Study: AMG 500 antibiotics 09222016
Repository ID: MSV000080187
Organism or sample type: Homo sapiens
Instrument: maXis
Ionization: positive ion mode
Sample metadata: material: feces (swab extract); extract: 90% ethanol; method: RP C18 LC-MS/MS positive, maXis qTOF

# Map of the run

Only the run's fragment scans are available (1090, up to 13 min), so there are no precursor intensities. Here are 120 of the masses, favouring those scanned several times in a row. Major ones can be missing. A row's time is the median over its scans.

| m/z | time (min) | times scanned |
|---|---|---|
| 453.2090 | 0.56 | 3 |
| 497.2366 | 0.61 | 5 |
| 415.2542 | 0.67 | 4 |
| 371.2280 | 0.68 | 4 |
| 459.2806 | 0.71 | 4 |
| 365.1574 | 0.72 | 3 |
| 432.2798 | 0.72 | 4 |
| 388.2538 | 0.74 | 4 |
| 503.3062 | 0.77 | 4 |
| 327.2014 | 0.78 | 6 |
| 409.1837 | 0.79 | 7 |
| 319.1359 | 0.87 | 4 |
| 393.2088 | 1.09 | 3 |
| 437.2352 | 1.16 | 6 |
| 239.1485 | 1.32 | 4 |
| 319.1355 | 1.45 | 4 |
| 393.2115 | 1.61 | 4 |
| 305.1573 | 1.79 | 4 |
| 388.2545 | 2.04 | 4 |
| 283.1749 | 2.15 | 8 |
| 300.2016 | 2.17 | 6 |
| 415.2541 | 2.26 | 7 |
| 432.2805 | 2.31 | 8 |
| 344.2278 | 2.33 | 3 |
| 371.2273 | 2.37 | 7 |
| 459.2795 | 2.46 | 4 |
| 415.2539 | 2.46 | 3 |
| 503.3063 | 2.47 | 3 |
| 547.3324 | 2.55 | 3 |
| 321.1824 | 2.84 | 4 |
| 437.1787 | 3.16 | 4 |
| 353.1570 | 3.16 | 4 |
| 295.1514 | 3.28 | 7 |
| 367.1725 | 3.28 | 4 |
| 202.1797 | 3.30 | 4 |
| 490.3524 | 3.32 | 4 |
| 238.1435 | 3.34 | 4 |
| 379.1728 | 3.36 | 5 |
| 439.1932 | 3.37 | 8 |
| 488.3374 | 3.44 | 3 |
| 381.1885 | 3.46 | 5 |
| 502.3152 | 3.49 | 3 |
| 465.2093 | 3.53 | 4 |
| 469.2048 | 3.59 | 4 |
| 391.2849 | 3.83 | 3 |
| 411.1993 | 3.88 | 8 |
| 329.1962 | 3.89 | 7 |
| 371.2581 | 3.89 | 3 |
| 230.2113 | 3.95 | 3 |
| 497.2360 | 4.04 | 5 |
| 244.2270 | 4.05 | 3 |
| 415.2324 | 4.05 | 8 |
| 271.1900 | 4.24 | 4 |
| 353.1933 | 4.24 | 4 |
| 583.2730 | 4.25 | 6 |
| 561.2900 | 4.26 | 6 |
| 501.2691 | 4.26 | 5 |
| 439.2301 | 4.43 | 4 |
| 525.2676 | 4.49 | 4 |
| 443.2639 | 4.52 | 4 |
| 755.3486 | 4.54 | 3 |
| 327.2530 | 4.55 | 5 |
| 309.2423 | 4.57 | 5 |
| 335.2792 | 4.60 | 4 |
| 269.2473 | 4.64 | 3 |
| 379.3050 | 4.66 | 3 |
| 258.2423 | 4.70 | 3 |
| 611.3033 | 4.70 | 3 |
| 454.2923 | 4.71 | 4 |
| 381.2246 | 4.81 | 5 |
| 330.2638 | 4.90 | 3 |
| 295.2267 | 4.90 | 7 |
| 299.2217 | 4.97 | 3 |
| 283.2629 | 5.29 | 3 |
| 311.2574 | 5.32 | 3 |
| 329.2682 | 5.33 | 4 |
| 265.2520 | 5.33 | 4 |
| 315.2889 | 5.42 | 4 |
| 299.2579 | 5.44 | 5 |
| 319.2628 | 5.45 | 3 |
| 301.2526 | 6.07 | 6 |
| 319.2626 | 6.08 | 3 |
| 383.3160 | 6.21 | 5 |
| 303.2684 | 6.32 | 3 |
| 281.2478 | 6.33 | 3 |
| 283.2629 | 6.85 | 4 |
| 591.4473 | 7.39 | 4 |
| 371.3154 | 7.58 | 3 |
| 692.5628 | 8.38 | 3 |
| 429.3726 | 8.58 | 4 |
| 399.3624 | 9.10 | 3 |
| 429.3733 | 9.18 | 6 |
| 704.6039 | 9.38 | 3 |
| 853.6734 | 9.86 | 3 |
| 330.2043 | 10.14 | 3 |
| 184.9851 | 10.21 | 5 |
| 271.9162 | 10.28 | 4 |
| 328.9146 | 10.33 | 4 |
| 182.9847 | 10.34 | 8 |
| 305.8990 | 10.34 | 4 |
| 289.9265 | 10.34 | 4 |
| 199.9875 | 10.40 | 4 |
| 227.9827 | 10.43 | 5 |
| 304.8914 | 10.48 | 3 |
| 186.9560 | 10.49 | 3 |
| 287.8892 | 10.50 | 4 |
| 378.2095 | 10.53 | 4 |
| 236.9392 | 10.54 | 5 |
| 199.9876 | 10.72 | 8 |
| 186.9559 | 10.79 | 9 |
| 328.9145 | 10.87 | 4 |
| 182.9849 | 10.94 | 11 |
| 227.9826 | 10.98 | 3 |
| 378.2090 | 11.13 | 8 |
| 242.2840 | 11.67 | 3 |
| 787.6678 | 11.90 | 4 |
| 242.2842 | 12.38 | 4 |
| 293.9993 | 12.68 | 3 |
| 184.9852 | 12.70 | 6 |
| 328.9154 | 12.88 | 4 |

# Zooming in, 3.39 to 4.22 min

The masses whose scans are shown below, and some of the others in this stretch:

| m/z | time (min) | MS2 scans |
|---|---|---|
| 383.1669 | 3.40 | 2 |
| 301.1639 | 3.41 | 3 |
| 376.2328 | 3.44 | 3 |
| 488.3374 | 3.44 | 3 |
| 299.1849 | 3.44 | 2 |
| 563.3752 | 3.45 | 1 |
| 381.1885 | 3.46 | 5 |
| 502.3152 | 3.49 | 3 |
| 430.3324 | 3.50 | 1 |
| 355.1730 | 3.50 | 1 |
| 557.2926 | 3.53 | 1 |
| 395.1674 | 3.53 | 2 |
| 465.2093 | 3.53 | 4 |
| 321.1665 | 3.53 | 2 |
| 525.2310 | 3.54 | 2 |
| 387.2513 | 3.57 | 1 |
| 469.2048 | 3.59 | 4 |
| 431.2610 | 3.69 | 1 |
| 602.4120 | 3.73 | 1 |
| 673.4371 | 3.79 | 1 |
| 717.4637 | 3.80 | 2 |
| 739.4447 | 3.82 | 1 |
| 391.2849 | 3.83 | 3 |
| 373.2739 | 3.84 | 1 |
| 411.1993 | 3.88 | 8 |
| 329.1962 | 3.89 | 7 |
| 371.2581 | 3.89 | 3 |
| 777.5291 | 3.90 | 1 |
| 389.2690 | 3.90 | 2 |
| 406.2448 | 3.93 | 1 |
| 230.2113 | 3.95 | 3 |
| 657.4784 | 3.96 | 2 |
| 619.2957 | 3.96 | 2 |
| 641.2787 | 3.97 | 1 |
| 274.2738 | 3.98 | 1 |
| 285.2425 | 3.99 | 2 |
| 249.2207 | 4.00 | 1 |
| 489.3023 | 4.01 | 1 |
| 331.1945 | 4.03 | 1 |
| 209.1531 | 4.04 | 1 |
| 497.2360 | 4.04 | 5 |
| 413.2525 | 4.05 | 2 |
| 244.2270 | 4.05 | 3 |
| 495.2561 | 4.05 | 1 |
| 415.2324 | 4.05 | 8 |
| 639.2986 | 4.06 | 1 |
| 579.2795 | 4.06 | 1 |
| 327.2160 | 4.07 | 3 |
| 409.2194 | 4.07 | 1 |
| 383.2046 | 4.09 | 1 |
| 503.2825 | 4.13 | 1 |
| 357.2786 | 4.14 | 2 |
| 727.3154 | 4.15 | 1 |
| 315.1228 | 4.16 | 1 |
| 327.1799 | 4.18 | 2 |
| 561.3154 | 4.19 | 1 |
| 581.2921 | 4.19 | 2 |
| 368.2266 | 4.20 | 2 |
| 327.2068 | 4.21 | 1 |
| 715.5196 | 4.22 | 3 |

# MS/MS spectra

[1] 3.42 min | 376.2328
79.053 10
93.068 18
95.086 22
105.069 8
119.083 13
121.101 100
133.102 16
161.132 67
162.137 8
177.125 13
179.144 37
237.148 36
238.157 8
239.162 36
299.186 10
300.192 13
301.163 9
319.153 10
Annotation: C18H34NO7+; most likely C18H30O7 as [M+NH4]+. No structure assigned.
Peak assignments:
- 301.163: C15H25O6+ (C3H9NO lost)
- 239.162: C14H23O3+
- 177.125: C12H17O+
- 161.132: C12H17+
- 121.101: C9H13+
- 105.069: C8H9+
- 95.086: C7H11+
- 93.068: C7H9+

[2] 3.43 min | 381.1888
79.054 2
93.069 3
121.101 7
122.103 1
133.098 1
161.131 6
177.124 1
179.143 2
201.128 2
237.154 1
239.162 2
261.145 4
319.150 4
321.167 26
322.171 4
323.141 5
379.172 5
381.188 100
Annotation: Comes out with scan 1, and together they fit one molecule, C18H30O7, as [M+NH4]+ there and [M+Na]+ here. The ion is then C18H30NaO7+.
Peak assignments:
- 381.188: C18H30NaO7+ (precursor)
- 319.150: C16H24NaO5+ (C2H6O2 lost)
- 261.145: C14H22NaO3+
- 239.162: C14H23O3+
- 177.124: C10H18NaO+
- 161.131: C12H17+
- 121.101: C9H13+
- 93.069: C7H9+
- 79.054: C6H7+
Candidates for C18H30O7 [M+Na]+, with the chance of each:
- 2-[6-(2,4-diacetyloxybutyl)-3-methyloxan-2-yl]ethyl acetate, CC(=O)OCCC(CC1CCC(C)C(CCOC(C)=O)O1)OC(C)=O: 16%
- not listed: 84%

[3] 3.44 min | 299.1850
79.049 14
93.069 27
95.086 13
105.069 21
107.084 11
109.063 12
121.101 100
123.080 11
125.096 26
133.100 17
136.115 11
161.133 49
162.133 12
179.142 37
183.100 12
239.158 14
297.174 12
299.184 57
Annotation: The ion is C16H27O5+.
Peak assignments:
- 299.184: C16H27O5+ (precursor)
- 183.100: C10H15O3+
- 179.142: C12H19O+
- 133.100: C10H13+
- 125.096: C8H13O+
- 123.080: C8H11O+
- 121.101: C9H13+
- 107.084: C8H11+
- 105.069: C8H9+
- 95.086: C7H11+
- 93.069: C7H9+
Candidates for C16H26O5 [M+H]+, with the chance of each:
- COC1OC(OC(C)=O)C23OCCC2C(C)CCC3C1C: 38%
- CC(=O)OCCCC(=O)C1(C)CC(OC(C)=O)CC1(C)C: 13%
- CC1(C)OC2CCC3(C)OC(=O)OCC3C2(C)CCC1O: 6%
- not listed: 43%

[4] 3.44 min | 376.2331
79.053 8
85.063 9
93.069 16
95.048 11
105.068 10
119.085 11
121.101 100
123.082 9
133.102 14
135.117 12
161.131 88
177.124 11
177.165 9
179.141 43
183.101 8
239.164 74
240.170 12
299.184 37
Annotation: The ion is C18H34NO7+.
Peak assignments:
- 299.184: C16H27O5+ (C2H7NO2 lost)
- 239.164: C17H21N+•
- 183.101: C10H15O3+
- 161.131: C12H17+
- 135.117: C10H15+
- 121.101: C9H13+
- 119.085: C9H11+
- 105.068: C8H9+
- 93.069: C7H9+

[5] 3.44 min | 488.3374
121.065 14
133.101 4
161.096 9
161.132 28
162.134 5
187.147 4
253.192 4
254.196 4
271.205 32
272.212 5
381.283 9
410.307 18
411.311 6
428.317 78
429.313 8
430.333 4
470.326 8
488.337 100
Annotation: Ion formula probably C29H46NO5+. A better scan would help confirm this.

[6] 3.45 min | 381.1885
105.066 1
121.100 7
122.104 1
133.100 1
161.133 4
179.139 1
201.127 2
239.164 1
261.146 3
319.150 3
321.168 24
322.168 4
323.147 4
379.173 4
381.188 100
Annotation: Comes out with scan 1, and the two masses fit one molecule, C18H30O7, as [M+NH4]+ there and [M+Na]+ here. The ion is then C18H30NaO7+.
Peak assignments:
- 381.188: C18H30NaO7+ (precursor)
- 321.168: C18H25O5+
- 319.150: C16H24NaO5+ (C2H6O2 lost)
- 261.146: C16H21O3+
- 201.127: C14H17O+
- 179.139: C10H20NaO+
- 133.100: C10H13+
- 121.100: C9H13+
Candidates for C18H30O7 [M+Na]+, with the chance of each:
- 2-[6-(2,4-diacetyloxybutyl)-3-methyloxan-2-yl]ethyl acetate, CC(=O)OCCC(CC1CCC(C)C(CCOC(C)=O)O1)OC(C)=O: 16%
- not listed: 84%

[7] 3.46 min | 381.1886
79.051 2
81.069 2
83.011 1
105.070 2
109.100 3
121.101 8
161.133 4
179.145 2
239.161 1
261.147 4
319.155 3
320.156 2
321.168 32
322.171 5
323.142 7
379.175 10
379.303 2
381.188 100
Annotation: Appears at about the same time as scan 1, and together they fit one molecule, C18H30O7, as [M+NH4]+ there and [M+Na]+ here. So this ion is probably C18H30NaO7+.
Peak assignments:
- 381.188: C18H30NaO7+ (precursor)
- 321.168: C18H25O5+
- 261.147: C16H21O3+
- 239.161: C12H24NaO3+
- 121.101: C9H13+
- 109.100: C8H13+
- 83.011: C2H4NaO2+
- 81.069: C6H9+

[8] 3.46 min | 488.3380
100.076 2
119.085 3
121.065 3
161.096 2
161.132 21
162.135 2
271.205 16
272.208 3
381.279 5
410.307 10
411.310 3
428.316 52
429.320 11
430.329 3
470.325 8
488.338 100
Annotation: Losses from the precursor: H2O to 470.325, C2H4O2 to 428.316. Fragments with one fitting formula: 161.132 C12H17+, 121.065 C8H9O+, 119.085 C9H11+.

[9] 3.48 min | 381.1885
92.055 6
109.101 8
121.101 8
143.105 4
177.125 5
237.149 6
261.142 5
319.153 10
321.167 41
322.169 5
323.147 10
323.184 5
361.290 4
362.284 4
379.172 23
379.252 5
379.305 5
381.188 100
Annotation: Elutes with scan 1, and together they fit one molecule, C18H30O7, as [M+NH4]+ there and [M+Na]+ here. That would make the ion C18H30NaO7+.

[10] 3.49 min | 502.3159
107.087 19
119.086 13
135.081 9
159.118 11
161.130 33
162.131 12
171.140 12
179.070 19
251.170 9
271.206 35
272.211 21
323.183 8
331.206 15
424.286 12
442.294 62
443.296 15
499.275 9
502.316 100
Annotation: Ion formula probably C29H44NO6+.

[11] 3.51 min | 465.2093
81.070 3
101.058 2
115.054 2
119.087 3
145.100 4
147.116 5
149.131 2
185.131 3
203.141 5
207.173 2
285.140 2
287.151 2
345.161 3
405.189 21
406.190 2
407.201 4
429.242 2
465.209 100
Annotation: Ion formula probably C22H34NaO9+.
Peak assignments:
- 465.209: C22H34NaO9+ (precursor)
- 407.201: C20H32NaO7+ (C2H2O2 lost)
- 405.189: C22H29O7+
- 207.173: C14H23O+
- 203.141: C14H19O+
- 185.131: C14H17+
- 149.131: C11H17+
- 147.116: C11H15+
- 145.100: C11H13+
- 115.054: C9H7+
- 81.070: C6H9+

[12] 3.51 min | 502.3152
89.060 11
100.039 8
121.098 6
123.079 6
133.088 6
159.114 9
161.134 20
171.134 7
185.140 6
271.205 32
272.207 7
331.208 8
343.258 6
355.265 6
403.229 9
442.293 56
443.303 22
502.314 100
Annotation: Losses from the precursor: C2H4O2 to 442.293. Fragments with one fitting formula: 100.039 C4H6NO2+, 89.060 C4H9O2+.

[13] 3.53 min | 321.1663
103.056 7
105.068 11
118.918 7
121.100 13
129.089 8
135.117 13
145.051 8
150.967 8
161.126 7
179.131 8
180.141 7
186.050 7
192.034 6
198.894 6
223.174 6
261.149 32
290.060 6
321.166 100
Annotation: Ion formula probably C16H26NaO5+.

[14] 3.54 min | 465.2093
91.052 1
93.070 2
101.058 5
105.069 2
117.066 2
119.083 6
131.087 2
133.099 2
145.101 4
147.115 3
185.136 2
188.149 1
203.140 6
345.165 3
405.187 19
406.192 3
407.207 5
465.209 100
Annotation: The ion is C22H34NaO9+.
Peak assignments:
- 465.209: C22H34NaO9+ (precursor)
- 405.187: C20H30NaO7+ (C2H4O2 lost)
- 345.165: C18H26NaO5+
- 203.140: C12H20NaO+
- 145.101: C11H13+
- 105.069: C8H9+
- 101.058: C5H9O2+
- 93.070: C7H9+

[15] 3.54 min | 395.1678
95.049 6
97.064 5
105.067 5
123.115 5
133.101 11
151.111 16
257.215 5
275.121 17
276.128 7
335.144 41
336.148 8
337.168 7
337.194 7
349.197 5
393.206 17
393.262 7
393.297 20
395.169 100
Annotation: Losses from the precursor: C2H4O2 to 335.144. Fragments with one fitting formula: 133.101 C10H13+, 123.115 C9H15+, 95.049 C6H7O+.

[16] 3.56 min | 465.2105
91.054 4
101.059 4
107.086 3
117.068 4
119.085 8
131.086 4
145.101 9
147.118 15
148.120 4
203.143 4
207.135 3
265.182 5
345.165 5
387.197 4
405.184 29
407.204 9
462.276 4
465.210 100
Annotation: Fragments with one fitting formula: 145.101 C11H13+, 119.085 C9H11+, 101.059 C5H9O2+, 91.054 C7H7+.

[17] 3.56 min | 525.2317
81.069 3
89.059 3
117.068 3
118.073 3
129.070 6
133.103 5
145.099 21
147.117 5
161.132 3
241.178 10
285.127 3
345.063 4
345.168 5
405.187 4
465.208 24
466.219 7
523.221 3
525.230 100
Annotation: Ion formula probably C24H38NaO11+. A better scan would help confirm this.
Peak assignments:
- 525.230: C24H38NaO11+ (precursor)
- 466.219: C24H34O9+•
- 241.178: C14H25O3+
- 161.132: C12H17+
- 129.070: C10H9+
- 89.059: C4H9O2+
- 81.069: C6H9+

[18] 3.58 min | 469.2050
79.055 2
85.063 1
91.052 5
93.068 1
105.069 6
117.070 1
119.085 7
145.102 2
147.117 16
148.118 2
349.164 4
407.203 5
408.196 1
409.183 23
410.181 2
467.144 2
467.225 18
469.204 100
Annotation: Ion formula probably C21H34NaO10+. A better scan would help confirm this.
Peak assignments:
- 469.204: C21H34NaO10+ (precursor)
- 407.203: C20H32NaO7+ (CH2O3 lost)
- 349.164: C19H25O6+
- 147.117: C11H15+
- 119.085: C9H11+
- 117.070: C9H9+
- 105.069: C8H9+

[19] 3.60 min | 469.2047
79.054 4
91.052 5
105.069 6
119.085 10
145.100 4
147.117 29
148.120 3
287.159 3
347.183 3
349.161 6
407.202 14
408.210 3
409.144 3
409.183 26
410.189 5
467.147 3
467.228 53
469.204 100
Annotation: C21H34NaO10+; most likely C21H34O10 as [M+Na]+. No structure assigned. A better scan would help confirm this.
Peak assignments:
- 469.204: C21H34NaO10+ (precursor)
- 409.144: C18H26NaO9+ (C3H8O lost)
- 407.202: C20H32NaO7+ (CH2O3 lost)
- 347.183: C20H27O5+
- 287.159: C16H24NaO3+
- 147.117: C11H15+
- 145.100: C11H13+
- 119.085: C9H11+
- 105.069: C8H9+
- 79.054: C6H7+

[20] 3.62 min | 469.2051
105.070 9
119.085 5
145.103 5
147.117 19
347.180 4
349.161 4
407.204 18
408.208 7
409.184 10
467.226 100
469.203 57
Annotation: Ion formula probably C21H34NaO10+. A better scan would help confirm this.

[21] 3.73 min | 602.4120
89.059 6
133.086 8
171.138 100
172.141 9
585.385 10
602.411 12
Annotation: Ion formula probably C28H60NO12+. A better scan would help confirm this.
Peak assignments:
- 602.411: C28H60NO12+ (precursor)
- 171.138: C10H19O2+
- 133.086: C6H13O3+
- 89.059: C4H9O2+
Candidates for C28H56O12 [M+NH4]+, with the chance of each:
- CCCCCCCC(=O)OCCOCCOCCOCCOCCOCCOCCOCCOCCOCCO: 26%
- CCCCC(CC)C(=O)OCCOCCOCCOCCOCCOCCOCCOCCOCCOCCO: 8%
- not listed: 66%

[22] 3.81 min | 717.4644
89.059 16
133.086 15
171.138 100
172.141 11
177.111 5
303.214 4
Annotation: [M+H]+ of C34H68O15, probably CCCCCCCC(=O)OCCOCCOCCOCCOCCOCCOCCOCCOCCOCCOCCOCCOCCO.
Peak assignments:
- 303.214: C16H31O5+ (piece *CCOCCOCCOCCOC(=O)CCCCCCC)
- 177.111: C8H17O4+ (piece *CCOCCOCCOCCO)
- 171.138: C10H19O2+ (piece *CCOC(=O)CCCCCCC)
- 133.086: C6H13O3+ (piece *CCOCCOCCO)
- 89.059: C4H9O2+ (piece *CCOCCO)
Candidates for C34H68O15 [M+H]+, with the chance of each:
- CCCCCCCC(=O)OCCOCCOCCOCCOCCOCCOCCOCCOCCOCCOCCOCCOCCO: 74%
- not listed: 26%

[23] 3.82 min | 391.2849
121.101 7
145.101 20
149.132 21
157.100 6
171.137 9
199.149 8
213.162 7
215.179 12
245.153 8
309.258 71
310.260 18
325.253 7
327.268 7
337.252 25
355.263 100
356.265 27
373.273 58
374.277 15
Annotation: [M+H]+ of C24H38O4; best candidate, uncertain: 12-Ketolithocholic acid, CC(CCC(=O)O)C1CCC2C3CCC4CC(O)CCC4(C)C3CC(=O)C12C.

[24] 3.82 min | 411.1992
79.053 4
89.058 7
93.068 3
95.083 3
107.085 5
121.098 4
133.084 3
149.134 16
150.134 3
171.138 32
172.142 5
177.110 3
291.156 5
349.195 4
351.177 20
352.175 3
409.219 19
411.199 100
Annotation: Ion formula probably C19H32NaO8+.
Peak assignments:
- 411.199: C19H32NaO8+ (precursor)
- 349.195: C18H30NaO5+ (CH2O3 lost)
- 177.110: C8H17O4+
- 171.138: C10H19O2+
- 133.084: C6H13O3+
- 107.085: C8H11+
- 89.058: C4H9O2+
- 79.053: C6H7+

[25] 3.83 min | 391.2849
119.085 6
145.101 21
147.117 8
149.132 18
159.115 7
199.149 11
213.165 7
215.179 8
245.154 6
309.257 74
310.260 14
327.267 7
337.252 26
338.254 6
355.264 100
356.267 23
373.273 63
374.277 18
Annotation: Putatively 12-Ketolithocholic acid (C24H38O4, [M+H]+): CC(CCC(=O)O)C1CCC2C3CCC4CC(O)CCC4(C)C3CC(=O)C12C No standard was run, so an isomer is possible.
Peak assignments:
- 373.273: C24H37O3+ (H2O lost)
- 337.252: C24H33O+ (3 H2O lost)
- 327.267: C23H35O+ (CH2O2 + H2O lost)
- 309.257: C23H33+
- 215.179: C16H23+
- 159.115: C12H15+
- 149.132: C11H17+
- 147.117: C11H15+
- 145.101: C11H13+
- 119.085: C9H11+

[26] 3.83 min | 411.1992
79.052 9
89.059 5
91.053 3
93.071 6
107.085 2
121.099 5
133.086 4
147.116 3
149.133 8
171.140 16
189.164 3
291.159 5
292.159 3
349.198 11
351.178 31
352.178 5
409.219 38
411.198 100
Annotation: C19H32NaO8+; most likely C19H32O8 as [M+Na]+. No structure assigned.

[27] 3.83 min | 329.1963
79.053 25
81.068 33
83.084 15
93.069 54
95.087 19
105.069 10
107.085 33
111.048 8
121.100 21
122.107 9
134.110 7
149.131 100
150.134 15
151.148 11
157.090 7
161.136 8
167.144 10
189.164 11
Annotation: C17H29O6+; most likely C17H28O6 as [M+H]+. No structure assigned. Likely class: Carboxylic acids and derivatives. A better scan would help confirm this.
Peak assignments:
- 149.131: C11H17+
- 121.100: C9H13+
- 107.085: C8H11+
- 105.069: C8H9+
- 93.069: C7H9+
- 79.053: C6H7+

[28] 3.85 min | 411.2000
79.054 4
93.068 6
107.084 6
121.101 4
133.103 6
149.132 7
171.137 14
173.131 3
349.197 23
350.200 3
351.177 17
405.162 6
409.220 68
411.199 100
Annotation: Losses from the precursor: C2H4O2 to 351.177. Fragments with one fitting formula: 149.132 C11H17+, 107.084 C8H11+, 79.054 C6H7+.

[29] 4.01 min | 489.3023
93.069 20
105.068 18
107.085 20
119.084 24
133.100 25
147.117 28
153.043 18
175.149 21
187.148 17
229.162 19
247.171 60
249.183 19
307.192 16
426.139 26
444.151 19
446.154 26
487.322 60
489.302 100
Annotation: Fragments with one fitting formula: 133.100 C10H13+, 119.084 C9H11+, 107.085 C8H11+, 93.069 C7H9+.

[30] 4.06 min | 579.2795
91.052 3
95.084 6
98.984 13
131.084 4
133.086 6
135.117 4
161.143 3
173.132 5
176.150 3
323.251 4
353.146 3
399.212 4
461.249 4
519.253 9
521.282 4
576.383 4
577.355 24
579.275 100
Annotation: Fragments with one fitting formula: 173.132 C13H17+, 135.117 C10H15+, 133.086 C6H13O3+, 131.084 C10H11+.

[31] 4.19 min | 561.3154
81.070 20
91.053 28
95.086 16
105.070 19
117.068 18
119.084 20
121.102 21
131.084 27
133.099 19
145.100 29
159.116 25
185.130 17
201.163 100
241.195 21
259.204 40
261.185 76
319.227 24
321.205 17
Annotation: Fragments with one fitting formula: 159.116 C12H15+, 145.100 C11H13+, 105.070 C8H9+, 91.053 C7H7+, 81.070 C6H9+.

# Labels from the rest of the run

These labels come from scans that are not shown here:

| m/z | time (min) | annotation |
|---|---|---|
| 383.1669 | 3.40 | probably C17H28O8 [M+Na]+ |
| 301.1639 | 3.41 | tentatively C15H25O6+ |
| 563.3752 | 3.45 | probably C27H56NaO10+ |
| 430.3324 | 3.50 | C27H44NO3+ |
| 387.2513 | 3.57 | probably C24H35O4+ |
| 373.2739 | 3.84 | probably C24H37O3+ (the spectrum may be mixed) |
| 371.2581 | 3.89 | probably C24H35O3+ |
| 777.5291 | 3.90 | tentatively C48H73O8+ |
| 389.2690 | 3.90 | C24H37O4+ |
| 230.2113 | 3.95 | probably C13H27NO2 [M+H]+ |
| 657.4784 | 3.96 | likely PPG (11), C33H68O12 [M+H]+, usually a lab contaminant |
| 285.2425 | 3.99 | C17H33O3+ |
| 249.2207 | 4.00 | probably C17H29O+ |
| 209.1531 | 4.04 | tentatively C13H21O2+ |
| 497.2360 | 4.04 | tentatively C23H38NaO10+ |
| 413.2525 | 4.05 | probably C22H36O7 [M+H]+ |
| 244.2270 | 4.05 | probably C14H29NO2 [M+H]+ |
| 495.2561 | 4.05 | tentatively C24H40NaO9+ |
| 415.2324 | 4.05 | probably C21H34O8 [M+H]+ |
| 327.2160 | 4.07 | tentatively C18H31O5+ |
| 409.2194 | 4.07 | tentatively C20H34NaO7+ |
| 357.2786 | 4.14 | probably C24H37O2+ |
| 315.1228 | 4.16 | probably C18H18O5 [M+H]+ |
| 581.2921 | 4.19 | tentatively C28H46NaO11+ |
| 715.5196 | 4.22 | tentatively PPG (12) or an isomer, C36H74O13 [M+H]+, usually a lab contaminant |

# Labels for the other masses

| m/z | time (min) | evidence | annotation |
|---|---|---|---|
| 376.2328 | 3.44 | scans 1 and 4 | probably C18H30O7 [M+NH4]+ |
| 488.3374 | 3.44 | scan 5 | tentatively C29H46NO5+ |
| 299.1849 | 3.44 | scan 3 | C16H27O5+ |
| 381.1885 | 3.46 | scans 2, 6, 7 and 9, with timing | probably [M+Na]+ of the molecule that gives 376.2328 (C18H30O7) |
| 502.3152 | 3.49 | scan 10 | tentatively C29H44NO6+ |
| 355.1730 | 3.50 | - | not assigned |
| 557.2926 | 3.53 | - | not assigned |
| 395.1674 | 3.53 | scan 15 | not assigned |
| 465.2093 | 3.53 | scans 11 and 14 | tentatively C22H34NaO9+ |
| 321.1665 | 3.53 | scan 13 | tentatively C16H26NaO5+ |
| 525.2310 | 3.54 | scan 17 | tentatively C24H38NaO11+ |
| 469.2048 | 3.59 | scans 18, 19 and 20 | probably C21H34O10 [M+Na]+ |
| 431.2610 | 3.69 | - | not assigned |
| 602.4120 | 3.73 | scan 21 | tentatively C28H60NO12+ |
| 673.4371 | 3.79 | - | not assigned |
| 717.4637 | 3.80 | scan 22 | likely CCCCCCCC(=O)OCCOCCOCCOCCOCCOCCOCCOCCOCCOCCOCCOCCOCCO, C34H68O15 [M+H]+, usually a lab contaminant |
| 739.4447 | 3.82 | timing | probably [M+Na]+ of the molecule that gives 717.4637 (C34H68O15), usually a lab contaminant |
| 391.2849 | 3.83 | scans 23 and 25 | putatively 12-Ketolithocholic acid, C24H38O4 [M+H]+ |
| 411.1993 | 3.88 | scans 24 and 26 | probably C19H32O8 [M+Na]+ |
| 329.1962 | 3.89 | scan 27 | probably C17H28O6 [M+H]+ |
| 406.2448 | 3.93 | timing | probably [M+NH4]+ of the molecule that gives 411.1993 (C19H32O8) |
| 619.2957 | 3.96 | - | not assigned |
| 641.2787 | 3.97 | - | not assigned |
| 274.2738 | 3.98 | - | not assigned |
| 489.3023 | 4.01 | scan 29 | not assigned |
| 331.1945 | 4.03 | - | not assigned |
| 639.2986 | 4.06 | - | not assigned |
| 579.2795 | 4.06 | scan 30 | not assigned |
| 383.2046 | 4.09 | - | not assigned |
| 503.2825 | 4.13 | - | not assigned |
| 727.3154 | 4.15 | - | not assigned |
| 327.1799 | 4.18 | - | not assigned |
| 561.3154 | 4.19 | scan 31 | not assigned |
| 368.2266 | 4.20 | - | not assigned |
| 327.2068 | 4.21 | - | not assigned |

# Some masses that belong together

- At 3.44 min, 2 masses probably come from one molecule, C18H30O7: 376.2328 [M+NH4]+ and 381.1885 [M+Na]+.
- At 3.80 min, 2 masses probably come from one molecule, likely CCCCCCCC(=O)OCCOCCOCCOCCOCCOCCOCCOCCOCCOCCOCCOCCOCCO (C34H68O15), usually a lab contaminant: 717.4637 [M+H]+ and 739.4447 [M+Na]+.
- At 3.88 min, 2 masses probably come from one molecule, C19H32O8: 411.1993 [M+Na]+ and 406.2448 [M+NH4]+.